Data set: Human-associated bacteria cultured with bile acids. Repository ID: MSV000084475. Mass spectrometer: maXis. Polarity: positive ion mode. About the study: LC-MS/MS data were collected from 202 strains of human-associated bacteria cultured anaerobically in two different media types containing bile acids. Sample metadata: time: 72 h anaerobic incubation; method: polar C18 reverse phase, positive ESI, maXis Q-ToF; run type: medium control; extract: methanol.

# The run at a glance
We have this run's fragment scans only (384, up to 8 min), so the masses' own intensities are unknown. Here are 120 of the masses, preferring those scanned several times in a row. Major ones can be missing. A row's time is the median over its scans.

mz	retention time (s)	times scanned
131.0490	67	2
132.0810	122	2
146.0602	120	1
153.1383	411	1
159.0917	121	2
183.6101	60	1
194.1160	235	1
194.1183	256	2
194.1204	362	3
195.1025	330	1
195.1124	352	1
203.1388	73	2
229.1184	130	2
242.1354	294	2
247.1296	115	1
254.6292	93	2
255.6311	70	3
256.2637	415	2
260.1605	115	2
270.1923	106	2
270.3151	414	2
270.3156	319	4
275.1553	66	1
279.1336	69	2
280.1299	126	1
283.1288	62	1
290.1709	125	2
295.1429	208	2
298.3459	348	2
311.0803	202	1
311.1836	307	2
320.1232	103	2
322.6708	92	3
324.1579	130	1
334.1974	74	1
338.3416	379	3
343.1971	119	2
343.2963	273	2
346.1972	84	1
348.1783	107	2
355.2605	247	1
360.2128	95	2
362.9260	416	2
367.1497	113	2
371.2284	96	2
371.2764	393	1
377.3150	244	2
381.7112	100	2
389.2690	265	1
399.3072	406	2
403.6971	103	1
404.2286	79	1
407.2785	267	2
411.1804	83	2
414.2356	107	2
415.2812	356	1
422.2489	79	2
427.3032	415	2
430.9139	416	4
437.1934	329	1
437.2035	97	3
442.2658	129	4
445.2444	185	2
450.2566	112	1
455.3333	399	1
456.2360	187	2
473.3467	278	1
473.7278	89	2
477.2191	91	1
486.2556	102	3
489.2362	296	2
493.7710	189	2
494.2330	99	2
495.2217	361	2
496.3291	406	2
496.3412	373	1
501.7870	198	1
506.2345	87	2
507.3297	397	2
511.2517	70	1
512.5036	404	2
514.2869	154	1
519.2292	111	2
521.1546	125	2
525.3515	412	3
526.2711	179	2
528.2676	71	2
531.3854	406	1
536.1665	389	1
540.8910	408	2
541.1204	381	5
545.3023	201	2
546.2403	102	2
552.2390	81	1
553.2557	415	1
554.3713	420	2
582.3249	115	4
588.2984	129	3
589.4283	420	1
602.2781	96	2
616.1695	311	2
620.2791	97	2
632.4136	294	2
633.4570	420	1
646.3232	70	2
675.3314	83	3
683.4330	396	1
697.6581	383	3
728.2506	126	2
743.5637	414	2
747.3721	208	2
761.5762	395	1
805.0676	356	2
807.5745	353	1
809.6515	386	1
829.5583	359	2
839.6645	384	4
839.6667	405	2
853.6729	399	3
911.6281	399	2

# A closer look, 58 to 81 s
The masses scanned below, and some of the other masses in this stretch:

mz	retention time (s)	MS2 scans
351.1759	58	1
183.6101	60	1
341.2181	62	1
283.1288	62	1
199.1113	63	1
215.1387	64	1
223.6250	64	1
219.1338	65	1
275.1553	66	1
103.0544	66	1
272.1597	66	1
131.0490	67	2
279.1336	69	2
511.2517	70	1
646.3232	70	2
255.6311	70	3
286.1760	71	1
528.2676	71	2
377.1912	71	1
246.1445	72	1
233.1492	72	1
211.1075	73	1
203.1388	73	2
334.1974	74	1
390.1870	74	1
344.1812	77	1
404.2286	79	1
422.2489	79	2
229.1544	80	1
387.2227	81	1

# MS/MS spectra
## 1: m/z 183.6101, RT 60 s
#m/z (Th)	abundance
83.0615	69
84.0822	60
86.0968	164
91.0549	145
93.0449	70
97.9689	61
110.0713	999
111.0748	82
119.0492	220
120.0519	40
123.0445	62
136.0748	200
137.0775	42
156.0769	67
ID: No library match. Formula: undetermined.

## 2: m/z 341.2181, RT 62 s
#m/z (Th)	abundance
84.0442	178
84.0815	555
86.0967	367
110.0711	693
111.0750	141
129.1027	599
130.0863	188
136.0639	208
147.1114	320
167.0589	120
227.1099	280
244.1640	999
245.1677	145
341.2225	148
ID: C16H29N4O4+; most likely C16H28N4O4 as [M+H]+. No structure assigned.
Peak formulas, by exact mass:
84.0442 C4H6NO+
84.0815 C5H10N+
86.0967 C5H12N+
110.0711 C5H8N3+
129.1027 C6H13N2O+
130.0863 C6H12NO2+
136.0639 C7H8N2O+•
Chance of each structure for C16H28N4O4 [M+H]+:
prolylprolyllysine, NCCCCC(NC(=O)C1CCCN1C(=O)C1CCCN1)C(=O)O 23%
not listed 77%

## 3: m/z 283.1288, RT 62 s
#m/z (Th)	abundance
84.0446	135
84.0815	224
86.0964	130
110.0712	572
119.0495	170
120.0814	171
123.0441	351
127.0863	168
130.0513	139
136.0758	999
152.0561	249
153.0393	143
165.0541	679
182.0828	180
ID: C13H19N2O5+; most likely C13H18N2O5 as [M+H]+. No structure assigned.
Peak formulas, by exact mass:
84.0446 C4H6NO+
84.0815 C5H10N+
86.0964 C5H12N+
119.0495 C8H7O+
120.0814 C8H10N+
123.0441 C7H7O2+
127.0863 C6H11N2O+
136.0758 C8H10NO+
152.0561 C4H10NO5+
165.0541 C9H9O3+
182.0828 C12H10N2+•
Chance of each structure for C13H18N2O5 [M+H]+:
Thr-Tyr, CC(O)C(N)C(=O)NC(Cc1ccc(O)cc1)C(=O)O 20%
COC(CN)C(=O)NC(Cc1ccc(O)cc1)C(=O)O 4%
tyrosylthreonine, CC(O)C(NC(=O)C(N)Cc1ccc(O)cc1)C(=O)O 3%
not listed 73%

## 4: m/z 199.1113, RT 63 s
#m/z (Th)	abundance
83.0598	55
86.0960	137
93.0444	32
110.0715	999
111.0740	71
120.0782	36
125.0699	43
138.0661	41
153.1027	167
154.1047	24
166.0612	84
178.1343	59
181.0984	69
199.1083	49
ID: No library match. Formula: undetermined.

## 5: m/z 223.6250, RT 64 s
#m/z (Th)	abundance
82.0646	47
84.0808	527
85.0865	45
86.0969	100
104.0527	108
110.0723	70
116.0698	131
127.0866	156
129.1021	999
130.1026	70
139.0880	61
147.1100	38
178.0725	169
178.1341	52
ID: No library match. Formula: undetermined.

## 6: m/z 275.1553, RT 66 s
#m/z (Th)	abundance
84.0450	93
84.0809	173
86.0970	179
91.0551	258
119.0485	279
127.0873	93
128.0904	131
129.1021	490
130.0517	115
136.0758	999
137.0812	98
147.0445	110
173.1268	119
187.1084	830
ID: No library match. Formula: undetermined. Fragments with one fitting formula: 127.0873 C6H11N2O+, 91.0551 C7H7+, 86.0970 C5H12N+, 84.0809 C5H10N+, 84.0450 C4H6NO+. Possible markers: 91.0551 (benzyl or tropylium), 86.0970 (leucine or isoleucine immonium), 84.0809 (lysine or pipecolate immonium).

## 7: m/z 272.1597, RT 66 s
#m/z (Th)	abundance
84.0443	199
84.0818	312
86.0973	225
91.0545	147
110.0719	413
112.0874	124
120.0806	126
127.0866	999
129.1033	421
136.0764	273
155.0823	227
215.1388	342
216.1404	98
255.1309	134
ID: [M+H]+ of C12H21N3O4; a weak lead is Gly-Pro-Val, CC(C)C(NC(=O)C1CCCN1C(=O)CN)C(=O)O or something close to it.
Peak formulas, by exact mass:
84.0443 C4H6NO+
86.0973 C5H12N+
91.0545 C7H7+
110.0719 C5H8N3+
112.0874 C5H10N3+
120.0806 C8H10N+
127.0866 C6H11N2O+
136.0764 C8H10NO+
155.0823 C7H11N2O2+
215.1388 C10H19N2O3+

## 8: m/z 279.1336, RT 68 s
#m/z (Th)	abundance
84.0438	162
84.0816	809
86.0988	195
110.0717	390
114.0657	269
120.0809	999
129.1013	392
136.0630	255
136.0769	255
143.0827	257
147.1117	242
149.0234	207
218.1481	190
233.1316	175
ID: [M+H]+ of C14H18N2O4; probably tyrosyl-proline, NC(Cc1ccc(O)cc1)C(=O)N1CCCC1C(=O)O or a near isomer. A better scan would help confirm this.
Peak formulas, by exact mass:
84.0438 C4H6NO+
84.0816 C5H10N+
120.0809 C8H10N+
129.1013 C6H13N2O+
136.0630 C7H8N2O+•
149.0234 C8H5O3+

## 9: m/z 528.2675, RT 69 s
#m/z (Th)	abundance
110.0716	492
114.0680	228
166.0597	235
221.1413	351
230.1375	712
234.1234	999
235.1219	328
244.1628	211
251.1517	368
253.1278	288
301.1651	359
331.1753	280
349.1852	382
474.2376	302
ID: C23H38N5O9+; most likely C23H37N5O9 as [M+H]+. No structure assigned. A better scan would help confirm this.
Peak formulas, by exact mass:
110.0716 C5H8N3+
221.1413 C13H19NO2+•
234.1234 C12H16N3O2+
235.1219 C16H15N2+
253.1278 C10H21O7+
Chance of each structure for C23H37N5O9 [M+H]+:
CC(C)CC(NCC(=O)C(O)C(O)C(O)CO)C(=O)NC(Cc1cnc[nH]1)C(=O)N1CCCC1C(=O)O (in silico) 12%
not listed 88%

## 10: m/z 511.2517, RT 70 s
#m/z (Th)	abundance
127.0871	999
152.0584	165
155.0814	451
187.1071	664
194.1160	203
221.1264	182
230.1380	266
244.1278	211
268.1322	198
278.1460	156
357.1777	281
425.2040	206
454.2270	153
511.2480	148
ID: [M+H]+ of C22H34N6O8; a weak lead is CC(NC(=O)C1CCCN1C(=O)CNC(=O)C1CC(O)CN1C(=O)C1CCCN1C(=O)CN)C(=O)O or something close to it.
Peak formulas, by exact mass:
127.0871 C6H11N2O+
152.0584 C7H8N2O2+•
155.0814 C7H11N2O2+
187.1071 C8H15N2O3+
230.1380 C11H20NO4+
268.1322 C17H18NO2+
278.1460 C9H20N5O5+
357.1777 C15H25N4O6+
425.2040 C19H29N4O7+
454.2270 C20H32N5O7+
511.2480 C22H35N6O8+ (precursor)

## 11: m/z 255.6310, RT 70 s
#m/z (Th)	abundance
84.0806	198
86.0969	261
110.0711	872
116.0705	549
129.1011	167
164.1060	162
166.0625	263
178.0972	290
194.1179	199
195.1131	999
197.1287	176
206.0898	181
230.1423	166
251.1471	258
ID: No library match. Formula: undetermined.

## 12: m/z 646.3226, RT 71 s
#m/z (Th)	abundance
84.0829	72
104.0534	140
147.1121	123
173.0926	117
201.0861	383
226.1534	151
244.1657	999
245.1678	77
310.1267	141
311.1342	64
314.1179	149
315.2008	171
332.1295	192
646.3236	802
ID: [M+H]+ of C27H47N7O9S; a weak lead is CSCCC(NC(=O)C(C)NC(=O)C(N)CCC(=O)O)C(=O)NC(C)C(=O)N1CCCC1C(=O)NC(CCCCN)C(=O)O or something close to it. Class: Polypeptides.
Peak formulas, by exact mass:
104.0534 C4H10NS+
147.1121 C6H15N2O2+
173.0926 C7H13N2O3+
201.0861 C8H13N2O4+
226.1534 C9H18N6O+•
244.1657 C11H22N3O3+

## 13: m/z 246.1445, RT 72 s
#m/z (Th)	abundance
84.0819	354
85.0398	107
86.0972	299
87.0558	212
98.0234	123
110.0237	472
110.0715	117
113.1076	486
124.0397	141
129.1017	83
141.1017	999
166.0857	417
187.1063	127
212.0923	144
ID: [M+H]+ of C10H19N3O4; a weak lead is Asn-Leu, CC(C)CC(NC(=O)C(N)CC(N)=O)C(=O)O or something close to it. Class: Carboxylic acids and derivatives.
Peak formulas, by exact mass:
85.0398 C3H5N2O+
86.0972 C5H12N+
87.0558 C3H7N2O+
98.0234 C4H4NO2+
110.0237 C5H4NO2+
110.0715 C5H8N3+
113.1076 C6H13N2+
124.0397 C6H6NO2+
129.1017 C6H13N2O+
141.1017 C7H13N2O+
166.0857 C9H12NO2+

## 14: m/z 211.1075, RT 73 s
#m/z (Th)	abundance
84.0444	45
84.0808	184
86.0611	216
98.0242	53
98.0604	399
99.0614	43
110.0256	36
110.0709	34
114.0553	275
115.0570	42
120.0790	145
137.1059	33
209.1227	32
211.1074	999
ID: [M+H]+ of C10H14N2O3; a weak lead is Cyclic-Pro-hyp, O=C1C2CC(O)CN2C(=O)C2CCCN12 or something close to it.
Peak formulas, by exact mass:
84.0444 C4H6NO+
84.0808 C5H10N+
98.0242 C4H4NO2+
98.0604 C5H8NO+
114.0553 C5H8NO2+
211.1074 C10H15N2O3+ (precursor)

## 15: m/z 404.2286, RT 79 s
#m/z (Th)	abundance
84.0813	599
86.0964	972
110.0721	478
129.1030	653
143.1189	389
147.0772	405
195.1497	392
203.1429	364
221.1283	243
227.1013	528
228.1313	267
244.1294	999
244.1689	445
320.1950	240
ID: Ion formula probably C20H30N5O4+.
Peak formulas, by exact mass:
84.0813 C5H10N+
86.0964 C5H12N+
110.0721 C5H8N3+
129.1030 C6H13N2O+
147.0772 C5H11N2O3+
195.1497 C11H19N2O+
203.1429 C14H19O+
221.1283 C12H17N2O2+
244.1294 C10H18N3O4+
244.1689 C16H22NO+
320.1950 C17H26N3O3+

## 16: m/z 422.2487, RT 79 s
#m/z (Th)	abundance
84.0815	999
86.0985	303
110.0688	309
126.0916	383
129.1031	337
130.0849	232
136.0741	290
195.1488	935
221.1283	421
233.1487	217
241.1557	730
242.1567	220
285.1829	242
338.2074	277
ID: C18H36N3O8+; most likely C18H35N3O8 as [M+H]+. No structure assigned. A better scan would help confirm this.
Peak formulas, by exact mass:
84.0815 C5H10N+
126.0916 C7H12NO+
129.1031 C6H13N2O+
195.1488 C11H19N2O+
221.1283 C12H17N2O2+
233.1487 C10H21N2O4+
241.1557 C12H21N2O3+
285.1829 C17H23N3O+•
338.2074 C17H28N3O4+

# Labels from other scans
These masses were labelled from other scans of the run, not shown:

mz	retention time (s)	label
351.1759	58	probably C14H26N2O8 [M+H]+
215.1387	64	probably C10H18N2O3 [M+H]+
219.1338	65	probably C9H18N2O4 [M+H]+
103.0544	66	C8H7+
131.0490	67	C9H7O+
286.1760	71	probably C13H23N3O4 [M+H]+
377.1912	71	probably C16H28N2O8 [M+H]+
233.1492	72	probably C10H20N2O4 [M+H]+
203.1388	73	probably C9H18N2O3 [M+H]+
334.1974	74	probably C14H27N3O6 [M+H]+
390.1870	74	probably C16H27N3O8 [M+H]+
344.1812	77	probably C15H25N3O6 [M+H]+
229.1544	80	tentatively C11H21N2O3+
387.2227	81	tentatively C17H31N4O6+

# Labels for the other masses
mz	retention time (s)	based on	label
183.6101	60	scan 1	unlabelled
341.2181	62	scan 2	probably C16H28N4O4 [M+H]+
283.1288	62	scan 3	probably C13H18N2O5 [M+H]+
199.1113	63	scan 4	unlabelled
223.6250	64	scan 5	unlabelled
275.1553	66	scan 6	unlabelled
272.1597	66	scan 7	tentatively Gly-Pro-Val or an isomer, C12H21N3O4 [M+H]+
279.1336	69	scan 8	likely tyrosyl-proline or an isomer, C14H18N2O4 [M+H]+
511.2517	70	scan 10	tentatively CC(NC(=O)C1CCCN1C(=O)CNC(=O)C1CC(O)CN1C(=O)C1CCCN1C(=O)CN)C(=O)O or an isomer, C22H34N6O8 [M+H]+
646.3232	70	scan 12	tentatively CSCCC(NC(=O)C(C)NC(=O)C(N)CCC(=O)O)C(=O)NC(C)C(=O)N1CCCC1C(=O)NC(CCCCN)C(=O)O or an isomer, C27H47N7O9S [M+H]+
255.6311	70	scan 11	unlabelled
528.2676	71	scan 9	probably C23H37N5O9 [M+H]+
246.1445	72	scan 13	tentatively Asn-Leu or an isomer, C10H19N3O4 [M+H]+
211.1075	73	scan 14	tentatively Cyclic-Pro-hyp or an isomer, C10H14N2O3 [M+H]+
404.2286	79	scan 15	tentatively C20H30N5O4+
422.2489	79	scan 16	probably C18H35N3O8 [M+H]+